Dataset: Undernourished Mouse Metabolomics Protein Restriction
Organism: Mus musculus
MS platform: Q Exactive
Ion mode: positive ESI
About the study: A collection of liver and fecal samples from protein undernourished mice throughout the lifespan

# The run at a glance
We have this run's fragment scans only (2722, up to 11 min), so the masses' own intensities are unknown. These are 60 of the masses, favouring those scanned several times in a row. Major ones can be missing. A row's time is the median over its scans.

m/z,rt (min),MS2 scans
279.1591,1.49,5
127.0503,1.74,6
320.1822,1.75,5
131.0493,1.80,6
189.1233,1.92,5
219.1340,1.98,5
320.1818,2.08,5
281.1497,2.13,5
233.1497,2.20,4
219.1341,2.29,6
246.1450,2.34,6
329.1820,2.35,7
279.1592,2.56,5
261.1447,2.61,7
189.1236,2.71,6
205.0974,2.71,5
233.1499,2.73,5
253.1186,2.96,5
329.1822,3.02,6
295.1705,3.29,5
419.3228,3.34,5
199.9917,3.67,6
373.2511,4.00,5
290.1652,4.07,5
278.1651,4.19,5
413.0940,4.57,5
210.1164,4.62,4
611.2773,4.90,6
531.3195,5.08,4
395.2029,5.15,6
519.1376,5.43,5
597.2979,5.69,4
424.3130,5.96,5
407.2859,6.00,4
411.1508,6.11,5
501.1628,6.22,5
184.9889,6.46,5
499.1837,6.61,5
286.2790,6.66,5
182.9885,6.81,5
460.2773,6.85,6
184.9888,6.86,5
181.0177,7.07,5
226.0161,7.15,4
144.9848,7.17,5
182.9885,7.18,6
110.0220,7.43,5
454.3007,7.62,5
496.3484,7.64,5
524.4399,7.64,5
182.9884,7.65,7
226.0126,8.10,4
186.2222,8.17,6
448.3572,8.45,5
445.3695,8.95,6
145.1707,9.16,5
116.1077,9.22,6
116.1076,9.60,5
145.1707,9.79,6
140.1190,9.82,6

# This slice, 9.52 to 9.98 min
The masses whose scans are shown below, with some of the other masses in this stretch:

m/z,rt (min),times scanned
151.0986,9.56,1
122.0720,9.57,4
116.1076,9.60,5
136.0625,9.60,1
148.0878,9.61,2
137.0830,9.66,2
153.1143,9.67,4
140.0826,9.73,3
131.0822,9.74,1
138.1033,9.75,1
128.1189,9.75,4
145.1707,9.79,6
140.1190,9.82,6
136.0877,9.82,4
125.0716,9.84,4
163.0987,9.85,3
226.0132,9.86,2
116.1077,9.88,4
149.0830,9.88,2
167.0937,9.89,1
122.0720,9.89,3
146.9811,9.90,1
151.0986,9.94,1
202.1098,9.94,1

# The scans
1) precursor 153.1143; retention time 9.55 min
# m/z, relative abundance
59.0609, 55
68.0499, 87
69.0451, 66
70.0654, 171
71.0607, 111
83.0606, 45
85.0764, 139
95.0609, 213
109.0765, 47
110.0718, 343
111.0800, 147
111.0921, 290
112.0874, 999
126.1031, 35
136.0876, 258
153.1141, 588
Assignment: Ion formula C7H13N4+; adduct and structure open. Estimated probability 0.98.
Peak assignments:
153.1141: C7H13N4+ (precursor)
136.0876: C7H10N3+ (loss of NH3)
112.0874: C5H10N3+ (loss of C2H3N)
111.0921: C6H11N2+ (loss of CH2N2)
110.0718: C5H8N3+ (loss of C2H5N)
109.0765: C6H9N2+ (loss of CH4N2)
95.0609: C5H7N2+ (loss of C2H6N2)
85.0764: C4H9N2+ (loss of C3H4N2)
83.0606: C4H7N2+ (loss of C3H6N2)
71.0607: C3H7N2+ (loss of C4H6N2)
70.0654: C4H8N+ (loss of C3H5N3)
69.0451: C3H5N2+ (loss of C4H8N2)
68.0499: C4H6N+ (loss of C3H7N3)
59.0609: C2H7N2+ (loss of C5H6N2)

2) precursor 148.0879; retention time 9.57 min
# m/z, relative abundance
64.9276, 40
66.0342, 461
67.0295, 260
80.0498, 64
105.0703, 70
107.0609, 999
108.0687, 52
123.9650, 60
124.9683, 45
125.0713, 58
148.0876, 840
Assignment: Ion formula C8H10N3+; adduct and structure open. Estimated probability 1.00.
Peak assignments:
148.0876: C8H10N3+ (precursor)
107.0609: C6H7N2+ (loss of C2H3N)
80.0498: C5H6N+ (loss of C3H4N2)
67.0295: C3H3N2+ (loss of C5H7N)
66.0342: C4H4N+ (loss of C4H6N2)

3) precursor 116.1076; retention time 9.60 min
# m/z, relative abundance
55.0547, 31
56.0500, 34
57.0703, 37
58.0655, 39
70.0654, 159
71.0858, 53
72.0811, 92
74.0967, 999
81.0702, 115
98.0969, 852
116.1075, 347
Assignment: Ion formula C6H14NO+; adduct and structure open. Estimated probability 1.00.
Peak assignments:
116.1075: C6H14NO+ (precursor)
98.0969: C6H12N+ (loss of H2O)
81.0702: C6H9+ (loss of H2O + NH3)
74.0967: C4H12N+ (loss of C2H2O)
72.0811: C4H10N+ (loss of C2H4O)
71.0858: C5H11+ (loss of CH3NO)
70.0654: C4H8N+ (loss of C2H6O)

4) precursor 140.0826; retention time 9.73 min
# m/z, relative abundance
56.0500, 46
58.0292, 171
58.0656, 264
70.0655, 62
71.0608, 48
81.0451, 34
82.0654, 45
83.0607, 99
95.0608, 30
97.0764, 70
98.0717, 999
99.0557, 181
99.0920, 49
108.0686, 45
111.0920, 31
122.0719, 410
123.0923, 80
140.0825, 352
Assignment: C6H10N3O+; most likely C6H9N3O as [M+H]+. No structure assigned. Estimated probability 0.94. Class: Organonitrogen compounds.
Peak assignments:
140.0825: C6H10N3O+ (precursor)
122.0719: C6H8N3+ (loss of H2O)
99.0557: C4H7N2O+ (loss of C2H3N)
98.0717: C4H8N3+ (loss of C2H2O)
97.0764: C5H9N2+ (loss of HNCO)
83.0607: C4H7N2+ (loss of C2H3NO)
82.0654: C5H8N+ (loss of CH2N2O)
71.0608: C3H7N2+ (loss of C3H3NO)
70.0655: C4H8N+ (loss of C2H2N2O)
58.0656: C3H8N+ (loss of C3H2N2O)
58.0292: C2H4NO+ (loss of C4H6N2)
56.0500: C3H6N+ (loss of C3H4N2O)

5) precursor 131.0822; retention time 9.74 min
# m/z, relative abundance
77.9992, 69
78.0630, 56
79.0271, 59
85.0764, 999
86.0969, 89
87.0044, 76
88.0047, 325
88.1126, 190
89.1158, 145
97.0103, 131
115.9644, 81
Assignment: C5H11N2O2+; most likely C5H10N2O2 as [M+H]+. No structure assigned. Estimated probability 0.92. Class: Carboxylic acids and derivatives.
Structure candidates for C5H10N2O2 [M+H]+, most likely first:
O=C(O)C1CCCNN1, p=15%
1-amino-l-proline, NN1CCCC1C(=O)O, p=10%
piperazine-2-carboxylic acid, O=C(O)C1CNCCN1, p=8%
none of these, p=67%
Peak assignments:
85.0764: C4H9N2+ (loss of CH2O2)

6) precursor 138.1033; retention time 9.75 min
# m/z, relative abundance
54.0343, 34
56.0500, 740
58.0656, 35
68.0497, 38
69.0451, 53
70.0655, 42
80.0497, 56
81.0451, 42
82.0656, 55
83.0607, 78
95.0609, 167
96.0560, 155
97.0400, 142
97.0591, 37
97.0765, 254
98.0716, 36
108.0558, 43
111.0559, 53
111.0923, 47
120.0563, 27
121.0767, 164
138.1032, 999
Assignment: Ion formula C7H12N3+; adduct and structure open. Estimated probability 1.00.
Peak assignments:
138.1032: C7H12N3+ (precursor)
121.0767: C7H9N2+ (loss of NH3)
111.0923: C6H11N2+ (loss of HCN)
108.0558: C5H6N3+ (loss of C2H6)
98.0716: C4H8N3+ (loss of C3H4)
97.0765: C5H9N2+ (loss of C2H3N)
96.0560: C4H6N3+ (loss of C3H6)
95.0609: C5H7N2+ (loss of C2H5N)
83.0607: C4H7N2+ (loss of C3H5N)
82.0656: C5H8N+ (loss of C2H4N2)
81.0451: C4H5N2+ (loss of C3H7N)
80.0497: C5H6N+ (loss of C2H6N2)
70.0655: C4H8N+ (loss of C3H4N2)
69.0451: C3H5N2+ (loss of C4H7N)
68.0497: C4H6N+ (loss of C3H6N2)
58.0656: C3H8N+ (loss of C4H4N2)
56.0500: C3H6N+ (loss of C4H6N2)
54.0343: C3H4N+ (loss of C4H8N2)

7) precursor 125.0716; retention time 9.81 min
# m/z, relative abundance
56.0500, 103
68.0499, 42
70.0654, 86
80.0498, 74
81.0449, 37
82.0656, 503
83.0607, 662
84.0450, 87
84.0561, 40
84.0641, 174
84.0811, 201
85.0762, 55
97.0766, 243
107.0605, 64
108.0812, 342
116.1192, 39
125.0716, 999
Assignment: Ion formula C6H9N2O+; adduct and structure open. Estimated probability 0.98.
Peak assignments:
125.0716: C6H9N2O+ (precursor)
107.0605: C6H7N2+ (loss of H2O)
97.0766: C5H9N2+ (loss of CO)
84.0450: C4H6NO+ (loss of C2H3N)
83.0607: C4H7N2+ (loss of C2H2O)
82.0656: C5H8N+ (loss of HNCO)
81.0449: C4H5N2+ (loss of C2H4O)
80.0498: C5H6N+ (loss of CH3NO)
70.0654: C4H8N+ (loss of C2HNO)
68.0499: C4H6N+ (loss of C2H3NO)
56.0500: C3H6N+ (loss of C3H3NO)

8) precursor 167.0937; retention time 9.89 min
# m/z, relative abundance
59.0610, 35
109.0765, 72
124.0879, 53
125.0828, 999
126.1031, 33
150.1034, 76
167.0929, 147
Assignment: C7H11N4O+; most likely C7H10N4O as [M+H]+. No structure assigned. Estimated probability 0.94. Class: Organonitrogen compounds.
Structure candidates for C7H10N4O [M+H]+, most likely first:
CC(=O)Nc1nc(C)nc(C)n1 (in silico), p=6%
CC(=O)Nc1nnc(C)c(C)n1 (in silico), p=5%
N-[6-(methylamino)pyrimidin-4-yl]acetamide, CNc1cc(NC(C)=O)ncn1, p=4%
none of these, p=85%
Peak assignments:
167.0929: C7H11N4O+ (precursor)
125.0828: C5H9N4+ (loss of C2H2O)
124.0879: C6H10N3+ (loss of HNCO)
109.0765: C6H9N2+ (loss of CH2N2O)

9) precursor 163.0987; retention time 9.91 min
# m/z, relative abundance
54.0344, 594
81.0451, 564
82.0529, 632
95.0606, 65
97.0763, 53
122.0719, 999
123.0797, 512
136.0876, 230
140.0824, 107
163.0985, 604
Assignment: Ion formula C8H11N4+; adduct and structure open. Estimated probability 0.92.
Peak assignments:
163.0985: C8H11N4+ (precursor)
136.0876: C7H10N3+ (loss of HCN)
123.0797: C6H9N3+•
122.0719: C6H8N3+ (loss of C2H3N)
97.0763: C5H9N2+ (loss of C3H2N2)
95.0606: C5H7N2+ (loss of C3H4N2)
81.0451: C4H5N2+ (loss of C4H6N2)
54.0344: C3H4N+

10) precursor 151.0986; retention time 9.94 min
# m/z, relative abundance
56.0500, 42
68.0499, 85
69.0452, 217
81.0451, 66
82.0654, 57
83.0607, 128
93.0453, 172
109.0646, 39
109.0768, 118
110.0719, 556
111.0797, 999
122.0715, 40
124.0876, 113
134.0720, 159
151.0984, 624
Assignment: Ion formula C7H11N4+; adduct and structure open. Estimated probability 1.00.
Peak assignments:
151.0984: C7H11N4+ (precursor)
134.0720: C7H8N3+ (loss of NH3)
124.0876: C6H10N3+ (loss of HCN)
122.0715: C6H8N3+ (loss of CH3N)
110.0719: C5H8N3+ (loss of C2H3N)
109.0768: C6H9N2+ (loss of CH2N2)
93.0453: C5H5N2+ (loss of C2H6N2)
83.0607: C4H7N2+ (loss of C3H4N2)
82.0654: C5H8N+ (loss of C2H3N3)
81.0451: C4H5N2+ (loss of C3H6N2)
69.0452: C3H5N2+ (loss of C4H6N2)
68.0499: C4H6N+ (loss of C3H5N3)
56.0500: C3H6N+ (loss of C4H5N3)

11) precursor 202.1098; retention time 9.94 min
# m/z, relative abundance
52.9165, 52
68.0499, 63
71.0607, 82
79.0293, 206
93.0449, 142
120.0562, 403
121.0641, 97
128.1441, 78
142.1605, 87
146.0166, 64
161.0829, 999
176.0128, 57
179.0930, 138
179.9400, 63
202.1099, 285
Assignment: Ion formula C10H12N5+; adduct and structure open. Estimated probability 1.00.
Peak assignments:
202.1099: C10H12N5+ (precursor)
161.0829: C8H9N4+ (loss of C2H3N)
120.0562: C6H6N3+ (loss of C4H6N2)
93.0449: C5H5N2+
79.0293: C4H3N2+
71.0607: C3H7N2+
68.0499: C4H6N+

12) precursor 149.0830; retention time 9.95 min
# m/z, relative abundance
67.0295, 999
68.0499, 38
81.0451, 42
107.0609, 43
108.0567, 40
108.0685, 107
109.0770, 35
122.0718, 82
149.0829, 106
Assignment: Ion formula C7H9N4+; adduct and structure open. Estimated probability 1.00.
Structure candidates for C7H8N4 [M+H]+, most likely first:
(2,6-dimethylpyrimidin-4-yl)cyanamide, Cc1cc(NC#N)nc(C)n1, p=44%
(4,6-Dimethylpyrimidin-2-yl)cyanamide, Cc1cc(C)nc(NC#N)n1, p=12%
5,7-dimethyl-[1,2,4]triazolo[1,5-a]pyrimidine, Cc1cc(C)n2ncnc2n1, p=9%
none of these, p=35%
Peak assignments:
149.0829: C7H9N4+ (precursor)
122.0718: C6H8N3+ (loss of HCN)
108.0685: C6H8N2+•
107.0609: C6H7N2+ (loss of CH2N2)
81.0451: C4H5N2+ (loss of C3H4N2)
67.0295: C3H3N2+ (loss of C4H6N2)

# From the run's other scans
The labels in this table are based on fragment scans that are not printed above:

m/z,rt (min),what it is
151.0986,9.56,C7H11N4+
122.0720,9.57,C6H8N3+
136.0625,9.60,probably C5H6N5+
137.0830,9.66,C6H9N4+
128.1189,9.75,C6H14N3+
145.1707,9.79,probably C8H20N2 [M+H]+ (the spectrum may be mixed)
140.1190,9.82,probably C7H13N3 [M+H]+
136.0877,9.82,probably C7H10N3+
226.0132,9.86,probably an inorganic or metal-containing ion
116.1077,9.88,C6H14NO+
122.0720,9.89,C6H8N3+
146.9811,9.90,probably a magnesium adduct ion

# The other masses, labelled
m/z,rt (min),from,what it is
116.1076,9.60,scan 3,C6H14NO+
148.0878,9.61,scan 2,C8H10N3+
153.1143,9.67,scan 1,C7H13N4+
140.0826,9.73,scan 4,probably C6H9N3O [M+H]+
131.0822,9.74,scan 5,probably C5H10N2O2 [M+H]+
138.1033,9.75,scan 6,C7H12N3+
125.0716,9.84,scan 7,C6H9N2O+
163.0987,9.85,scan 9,C8H11N4+
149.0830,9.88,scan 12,C7H9N4+
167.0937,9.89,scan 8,probably C7H10N4O [M+H]+
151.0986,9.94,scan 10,C7H11N4+
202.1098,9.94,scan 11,C10H12N5+